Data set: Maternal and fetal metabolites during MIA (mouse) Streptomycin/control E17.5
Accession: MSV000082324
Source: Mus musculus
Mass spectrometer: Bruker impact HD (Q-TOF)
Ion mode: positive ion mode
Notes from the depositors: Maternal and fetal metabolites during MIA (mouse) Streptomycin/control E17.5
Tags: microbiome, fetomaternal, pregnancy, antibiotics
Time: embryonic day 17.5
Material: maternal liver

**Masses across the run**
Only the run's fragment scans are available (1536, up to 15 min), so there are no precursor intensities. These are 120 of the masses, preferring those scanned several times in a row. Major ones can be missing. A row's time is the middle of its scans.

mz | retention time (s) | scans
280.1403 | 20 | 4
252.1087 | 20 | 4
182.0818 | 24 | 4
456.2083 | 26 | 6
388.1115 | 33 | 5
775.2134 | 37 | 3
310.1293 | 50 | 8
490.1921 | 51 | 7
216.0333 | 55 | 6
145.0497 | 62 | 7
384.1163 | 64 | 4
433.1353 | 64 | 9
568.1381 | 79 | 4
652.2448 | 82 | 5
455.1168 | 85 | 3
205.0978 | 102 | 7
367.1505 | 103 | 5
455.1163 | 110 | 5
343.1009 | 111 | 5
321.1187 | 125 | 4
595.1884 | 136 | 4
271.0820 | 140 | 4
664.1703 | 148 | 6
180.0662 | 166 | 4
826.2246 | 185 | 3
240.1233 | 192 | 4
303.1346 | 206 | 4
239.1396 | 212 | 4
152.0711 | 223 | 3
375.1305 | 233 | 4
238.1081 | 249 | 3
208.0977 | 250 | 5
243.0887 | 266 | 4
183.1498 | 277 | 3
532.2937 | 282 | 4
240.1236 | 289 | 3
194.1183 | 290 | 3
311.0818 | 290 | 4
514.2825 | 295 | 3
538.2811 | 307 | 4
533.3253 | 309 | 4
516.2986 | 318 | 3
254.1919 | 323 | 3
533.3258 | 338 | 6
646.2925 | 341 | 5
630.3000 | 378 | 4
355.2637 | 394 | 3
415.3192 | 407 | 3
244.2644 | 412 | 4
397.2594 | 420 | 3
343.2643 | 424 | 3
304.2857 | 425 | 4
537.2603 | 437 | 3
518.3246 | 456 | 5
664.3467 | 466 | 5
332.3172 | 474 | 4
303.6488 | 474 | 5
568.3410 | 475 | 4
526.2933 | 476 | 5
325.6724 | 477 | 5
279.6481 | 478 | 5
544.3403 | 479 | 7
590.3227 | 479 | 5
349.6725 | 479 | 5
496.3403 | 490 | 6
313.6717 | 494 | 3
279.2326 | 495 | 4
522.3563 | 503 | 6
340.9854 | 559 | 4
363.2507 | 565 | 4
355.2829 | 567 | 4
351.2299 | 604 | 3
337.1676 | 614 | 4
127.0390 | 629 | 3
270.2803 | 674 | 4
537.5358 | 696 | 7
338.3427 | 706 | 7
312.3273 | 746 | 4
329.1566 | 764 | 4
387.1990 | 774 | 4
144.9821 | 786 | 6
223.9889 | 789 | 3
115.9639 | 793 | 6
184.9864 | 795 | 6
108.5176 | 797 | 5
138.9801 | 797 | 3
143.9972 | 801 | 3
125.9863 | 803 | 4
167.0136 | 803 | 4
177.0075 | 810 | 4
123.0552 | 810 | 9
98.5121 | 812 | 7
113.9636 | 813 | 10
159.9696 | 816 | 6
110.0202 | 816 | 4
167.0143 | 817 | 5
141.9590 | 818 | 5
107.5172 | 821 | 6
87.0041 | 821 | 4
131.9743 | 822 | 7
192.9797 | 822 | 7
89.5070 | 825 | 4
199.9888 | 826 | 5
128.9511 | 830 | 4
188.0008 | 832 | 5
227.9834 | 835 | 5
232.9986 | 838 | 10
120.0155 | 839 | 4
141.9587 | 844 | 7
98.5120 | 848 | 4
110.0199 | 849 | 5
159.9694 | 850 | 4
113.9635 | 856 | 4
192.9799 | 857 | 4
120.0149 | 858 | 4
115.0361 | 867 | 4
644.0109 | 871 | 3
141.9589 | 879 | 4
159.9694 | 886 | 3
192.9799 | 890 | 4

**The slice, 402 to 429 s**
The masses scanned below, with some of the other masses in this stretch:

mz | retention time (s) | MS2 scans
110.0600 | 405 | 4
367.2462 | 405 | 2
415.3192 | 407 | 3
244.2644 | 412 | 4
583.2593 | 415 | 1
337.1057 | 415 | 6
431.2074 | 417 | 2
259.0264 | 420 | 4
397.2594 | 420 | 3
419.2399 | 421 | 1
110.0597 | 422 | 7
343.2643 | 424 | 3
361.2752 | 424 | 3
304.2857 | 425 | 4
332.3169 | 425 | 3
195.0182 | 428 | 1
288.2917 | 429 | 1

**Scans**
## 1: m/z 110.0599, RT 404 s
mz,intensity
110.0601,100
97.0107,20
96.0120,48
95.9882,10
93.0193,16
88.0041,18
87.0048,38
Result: Best ion formula, uncertain: C6H8NO+. Much of the strong signal is not assigned to this ion.

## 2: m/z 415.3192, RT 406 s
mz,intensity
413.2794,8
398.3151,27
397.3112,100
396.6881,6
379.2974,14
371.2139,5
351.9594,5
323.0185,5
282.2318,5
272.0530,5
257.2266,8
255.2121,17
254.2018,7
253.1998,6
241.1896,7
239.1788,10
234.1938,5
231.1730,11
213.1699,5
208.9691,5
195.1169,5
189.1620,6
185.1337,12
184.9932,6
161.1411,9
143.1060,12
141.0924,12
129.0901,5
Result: C27H43O3+; most likely C27H42O3 as [M+H]+. No structure assigned.
Peak formulas, by exact mass: 129.0901: C7H13O2+; 141.0924: C8H13O2+; 143.1060: C8H15O2+; 185.1337: C14H17+; 195.1169: C15H15+; 231.1730: C16H23O+; 239.1788: C18H23+; 255.2121: C19H27+; 257.2266: C19H29+; 379.2974: C27H39O+ (2 H2O lost); 397.3112: C27H41O2+ (H2O lost)

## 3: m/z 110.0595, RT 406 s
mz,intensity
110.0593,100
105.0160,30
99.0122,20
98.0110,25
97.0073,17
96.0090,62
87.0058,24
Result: Best ion formula, uncertain: C6H8NO+. Much of the strong signal is not assigned to this ion.

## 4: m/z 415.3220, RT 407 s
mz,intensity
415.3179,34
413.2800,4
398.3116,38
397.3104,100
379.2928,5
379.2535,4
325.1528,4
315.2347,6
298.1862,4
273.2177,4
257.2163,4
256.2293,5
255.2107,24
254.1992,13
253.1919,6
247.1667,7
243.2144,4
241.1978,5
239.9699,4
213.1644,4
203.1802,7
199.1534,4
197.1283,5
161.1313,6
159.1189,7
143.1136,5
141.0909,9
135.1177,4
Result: C27H43O3+; most likely C27H42O3 as [M+H]+. No structure assigned. Class: Steroids and steroid derivatives.
Peak formulas, by exact mass: 141.0909: C8H13O2+; 203.1802: C15H23+; 213.1644: C16H21+; 255.2107: C19H27+; 315.2347: C21H31O2+; 397.3104: C27H41O2+ (H2O lost); 415.3179: precursor

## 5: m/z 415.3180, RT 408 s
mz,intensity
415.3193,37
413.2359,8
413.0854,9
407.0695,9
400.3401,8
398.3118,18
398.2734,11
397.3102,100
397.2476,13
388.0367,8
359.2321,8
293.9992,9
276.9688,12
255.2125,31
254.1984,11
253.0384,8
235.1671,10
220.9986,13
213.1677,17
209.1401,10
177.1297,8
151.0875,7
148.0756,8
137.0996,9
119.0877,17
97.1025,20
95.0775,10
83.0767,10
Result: C27H43O3+; most likely C27H42O3 as [M+H]+. No structure assigned. A better scan would help confirm this.
Peak formulas, by exact mass: 97.1025: C7H13+; 255.2125: C19H27+; 397.3102: C27H41O2+ (H2O lost); 415.3193: precursor

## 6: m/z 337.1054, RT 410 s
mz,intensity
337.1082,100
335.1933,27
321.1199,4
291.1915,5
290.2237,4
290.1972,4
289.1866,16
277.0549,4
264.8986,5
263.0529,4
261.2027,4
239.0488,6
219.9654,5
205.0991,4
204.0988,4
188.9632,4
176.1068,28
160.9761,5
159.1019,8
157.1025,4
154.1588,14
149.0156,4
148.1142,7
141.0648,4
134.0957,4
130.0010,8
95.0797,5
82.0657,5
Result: By mass alone: 157.1025 C12H13+, 154.1588 C10H20N+, 82.0657 C5H8N+. No formula scored well. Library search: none.

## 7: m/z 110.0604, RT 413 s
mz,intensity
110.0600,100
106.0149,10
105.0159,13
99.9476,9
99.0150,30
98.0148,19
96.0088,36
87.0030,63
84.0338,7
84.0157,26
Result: Best ion formula, uncertain: C6H8NO+. Much of the strong signal is not assigned to this ion.

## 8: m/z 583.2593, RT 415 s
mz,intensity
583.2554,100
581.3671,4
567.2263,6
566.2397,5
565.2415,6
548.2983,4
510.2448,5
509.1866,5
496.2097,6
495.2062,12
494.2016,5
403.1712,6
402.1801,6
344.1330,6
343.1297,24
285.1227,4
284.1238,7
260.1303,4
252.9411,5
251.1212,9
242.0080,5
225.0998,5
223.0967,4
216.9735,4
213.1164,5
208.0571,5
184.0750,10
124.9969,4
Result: No formula scored well. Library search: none.

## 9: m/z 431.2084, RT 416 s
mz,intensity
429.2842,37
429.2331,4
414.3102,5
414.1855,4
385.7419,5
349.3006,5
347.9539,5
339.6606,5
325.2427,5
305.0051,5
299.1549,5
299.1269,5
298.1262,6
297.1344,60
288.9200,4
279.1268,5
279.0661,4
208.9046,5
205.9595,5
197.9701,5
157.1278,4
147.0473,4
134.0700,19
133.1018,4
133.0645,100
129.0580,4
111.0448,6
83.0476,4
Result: Best ion formula, uncertain: C24H31O7+. A better scan would help confirm this.
Peak formulas, by exact mass: 111.0448: C6H7O2+; 133.0645: C9H9O+; 133.1018: C10H13+; 297.1344: C15H21O6+; 299.1269: C18H19O4+

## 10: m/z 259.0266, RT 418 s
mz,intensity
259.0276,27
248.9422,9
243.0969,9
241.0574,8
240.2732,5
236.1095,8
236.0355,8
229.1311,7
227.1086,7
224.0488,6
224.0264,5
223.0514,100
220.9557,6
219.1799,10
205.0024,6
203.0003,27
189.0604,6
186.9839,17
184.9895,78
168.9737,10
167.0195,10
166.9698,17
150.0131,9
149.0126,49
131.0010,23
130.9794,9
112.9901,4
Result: Reads as metal adduct ion.

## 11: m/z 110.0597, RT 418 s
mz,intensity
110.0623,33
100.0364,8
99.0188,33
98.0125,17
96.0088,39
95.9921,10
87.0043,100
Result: Composition C6H8NO+; not identified further. A better scan would help confirm this. Much of the strong signal is not assigned to this ion.

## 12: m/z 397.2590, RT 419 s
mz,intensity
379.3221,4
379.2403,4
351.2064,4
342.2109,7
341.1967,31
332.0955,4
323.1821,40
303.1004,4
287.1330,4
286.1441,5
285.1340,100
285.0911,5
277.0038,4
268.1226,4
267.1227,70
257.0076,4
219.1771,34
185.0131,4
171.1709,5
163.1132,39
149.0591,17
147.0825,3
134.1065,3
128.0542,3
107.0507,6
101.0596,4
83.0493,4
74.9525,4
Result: [M+H]+ of C22H36O6; a weak lead is CC(C)(C)c1cc(CCC(=O)OCC(CO)(CO)CO)cc(C(C)(C)C)c1O or something close to it.
Possible structures for C22H36O6 [M+H]+ (probability): CC(C)(C)c1cc(CCC(=O)OCC(CO)(CO)CO)cc(C(C)(C)C)c1O (48%); not listed (52%)
Peak formulas, by exact mass: 101.0596: C5H9O2+; 107.0507: C7H7O+; 149.0591: C9H9O2+; 163.1132: C11H15O+; 267.1227: C14H19O5+; 285.1340: C14H21O6+; 341.1967: C18H29O6+ (C4H8 lost)

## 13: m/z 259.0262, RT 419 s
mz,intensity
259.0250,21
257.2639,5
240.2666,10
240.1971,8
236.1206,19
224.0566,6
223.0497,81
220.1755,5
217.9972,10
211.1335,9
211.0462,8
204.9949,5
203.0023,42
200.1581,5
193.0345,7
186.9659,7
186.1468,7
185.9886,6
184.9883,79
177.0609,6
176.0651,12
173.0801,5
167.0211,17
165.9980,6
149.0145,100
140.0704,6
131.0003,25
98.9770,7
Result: Reads as metal adduct ion.

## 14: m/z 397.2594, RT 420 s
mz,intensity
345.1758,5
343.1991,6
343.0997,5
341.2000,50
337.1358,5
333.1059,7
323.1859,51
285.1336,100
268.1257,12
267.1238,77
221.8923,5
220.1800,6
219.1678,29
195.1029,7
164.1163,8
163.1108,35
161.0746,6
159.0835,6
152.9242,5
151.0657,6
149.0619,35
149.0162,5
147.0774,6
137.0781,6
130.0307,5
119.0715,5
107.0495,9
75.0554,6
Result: [M+H]+ of C22H36O6; best candidate, uncertain: CC(C)(C)c1cc(CCC(=O)OCC(CO)(CO)CO)cc(C(C)(C)C)c1O. A better scan would help confirm this.
Possible structures for C22H36O6 [M+H]+ (probability): CC(C)(C)c1cc(CCC(=O)OCC(CO)(CO)CO)cc(C(C)(C)C)c1O (62%); not listed (38%)
Peak formulas, by exact mass: 107.0495: C7H7O+; 119.0715: C5H11O3+; 163.1108: C11H15O+; 195.1029: C11H15O3+; 267.1238: C14H19O5+; 285.1336: C14H21O6+; 323.1859: C18H27O5+ (C4H10O lost)

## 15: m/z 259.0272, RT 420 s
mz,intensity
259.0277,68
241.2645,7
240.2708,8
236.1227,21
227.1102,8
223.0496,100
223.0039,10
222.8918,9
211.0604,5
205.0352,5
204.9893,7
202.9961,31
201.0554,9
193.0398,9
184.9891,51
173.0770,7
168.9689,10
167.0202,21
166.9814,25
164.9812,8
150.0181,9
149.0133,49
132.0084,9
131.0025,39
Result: Reads as metal adduct ion.

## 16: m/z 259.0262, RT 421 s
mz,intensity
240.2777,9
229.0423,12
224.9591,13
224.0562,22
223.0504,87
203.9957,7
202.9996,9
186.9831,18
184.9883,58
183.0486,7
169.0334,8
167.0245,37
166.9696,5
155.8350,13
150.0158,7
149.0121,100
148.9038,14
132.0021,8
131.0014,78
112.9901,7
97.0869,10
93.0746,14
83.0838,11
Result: Reads as metal adduct ion.

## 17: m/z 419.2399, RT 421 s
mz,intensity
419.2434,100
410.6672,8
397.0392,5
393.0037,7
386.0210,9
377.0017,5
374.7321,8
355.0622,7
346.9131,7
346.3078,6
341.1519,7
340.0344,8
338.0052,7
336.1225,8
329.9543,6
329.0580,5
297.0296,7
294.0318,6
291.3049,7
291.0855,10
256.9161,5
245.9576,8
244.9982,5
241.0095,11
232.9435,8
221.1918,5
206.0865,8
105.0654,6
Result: Elutes with scan 12, and together they fit one molecule, C22H36O6, as [M+H]+ there and [M+Na]+ here. So this ion is probably C22H36NaO6+.

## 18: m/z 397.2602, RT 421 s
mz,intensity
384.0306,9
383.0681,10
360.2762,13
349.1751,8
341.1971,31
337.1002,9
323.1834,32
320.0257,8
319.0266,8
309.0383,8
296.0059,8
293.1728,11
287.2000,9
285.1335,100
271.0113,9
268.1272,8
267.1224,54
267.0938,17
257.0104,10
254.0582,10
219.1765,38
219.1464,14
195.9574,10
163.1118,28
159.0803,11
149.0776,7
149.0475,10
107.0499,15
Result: [M+H]+ of C22H36O6, probably CC(C)(C)c1cc(CCC(=O)OCC(CO)(CO)CO)cc(C(C)(C)C)c1O. A better scan would help confirm this.
Possible structures for C22H36O6 [M+H]+ (probability): CC(C)(C)c1cc(CCC(=O)OCC(CO)(CO)CO)cc(C(C)(C)C)c1O (72%); not listed (28%)
Peak formulas, by exact mass: 107.0499: C7H7O+ hydroxybenzyl; 159.0803: C11H11O+; 163.1118: C11H15O+; 219.1765: C15H23O+; 267.1224: C14H19O5+; 285.1335: C14H21O6+; 287.2000: C19H27O2+; 323.1834: C18H27O5+ (C4H10O lost); 341.1971: C18H29O6+ (C4H8 lost)

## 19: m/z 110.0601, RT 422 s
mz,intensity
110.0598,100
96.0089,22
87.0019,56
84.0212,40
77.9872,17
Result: Composition C6H8NO+; not identified further. Much of the strong signal is not assigned to this ion.

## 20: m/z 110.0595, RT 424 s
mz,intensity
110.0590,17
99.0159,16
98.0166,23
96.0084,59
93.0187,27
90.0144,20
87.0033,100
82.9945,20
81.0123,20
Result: Best ion formula, uncertain: C6H8NO+. Much of the strong signal is not assigned to this ion.

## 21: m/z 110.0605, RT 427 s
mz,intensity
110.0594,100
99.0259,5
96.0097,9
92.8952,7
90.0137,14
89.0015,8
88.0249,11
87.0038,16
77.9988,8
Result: Composition C6H8NO+; not identified further. A better scan would help confirm this.

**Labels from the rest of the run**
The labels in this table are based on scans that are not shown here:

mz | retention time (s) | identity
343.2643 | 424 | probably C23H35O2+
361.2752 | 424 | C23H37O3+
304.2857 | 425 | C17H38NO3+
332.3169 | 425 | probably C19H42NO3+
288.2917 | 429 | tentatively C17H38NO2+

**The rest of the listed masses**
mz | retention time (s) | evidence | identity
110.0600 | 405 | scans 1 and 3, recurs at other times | tentatively C6H8NO+ (the spectrum may be mixed) (perhaps background, or a peak's tail)
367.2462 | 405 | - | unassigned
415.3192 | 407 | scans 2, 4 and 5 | probably C27H42O3 [M+H]+
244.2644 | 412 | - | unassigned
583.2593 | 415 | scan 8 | unassigned
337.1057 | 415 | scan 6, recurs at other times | unassigned (perhaps background, or a peak's tail)
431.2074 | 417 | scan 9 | tentatively C24H31O7+
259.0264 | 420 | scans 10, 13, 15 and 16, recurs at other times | probably a metal adduct ion (perhaps background, or a peak's tail)
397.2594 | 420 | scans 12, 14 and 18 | likely CC(C)(C)c1cc(CCC(=O)OCC(CO)(CO)CO)cc(C(C)(C)C)c1O, C22H36O6 [M+H]+, usually a lab contaminant
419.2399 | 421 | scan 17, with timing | probably [M+Na]+ of the molecule that gives 397.2594 (C22H36O6), usually a lab contaminant
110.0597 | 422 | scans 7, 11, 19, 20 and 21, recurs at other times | tentatively C6H8NO+ (the spectrum may be mixed) (perhaps background, or a peak's tail)
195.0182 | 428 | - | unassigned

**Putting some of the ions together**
- At 420 s, 2 masses probably come from one molecule, likely CC(C)(C)c1cc(CCC(=O)OCC(CO)(CO)CO)cc(C(C)(C)C)c1O (C22H36O6), usually a lab contaminant: 397.2594 [M+H]+ and 419.2399 [M+Na]+.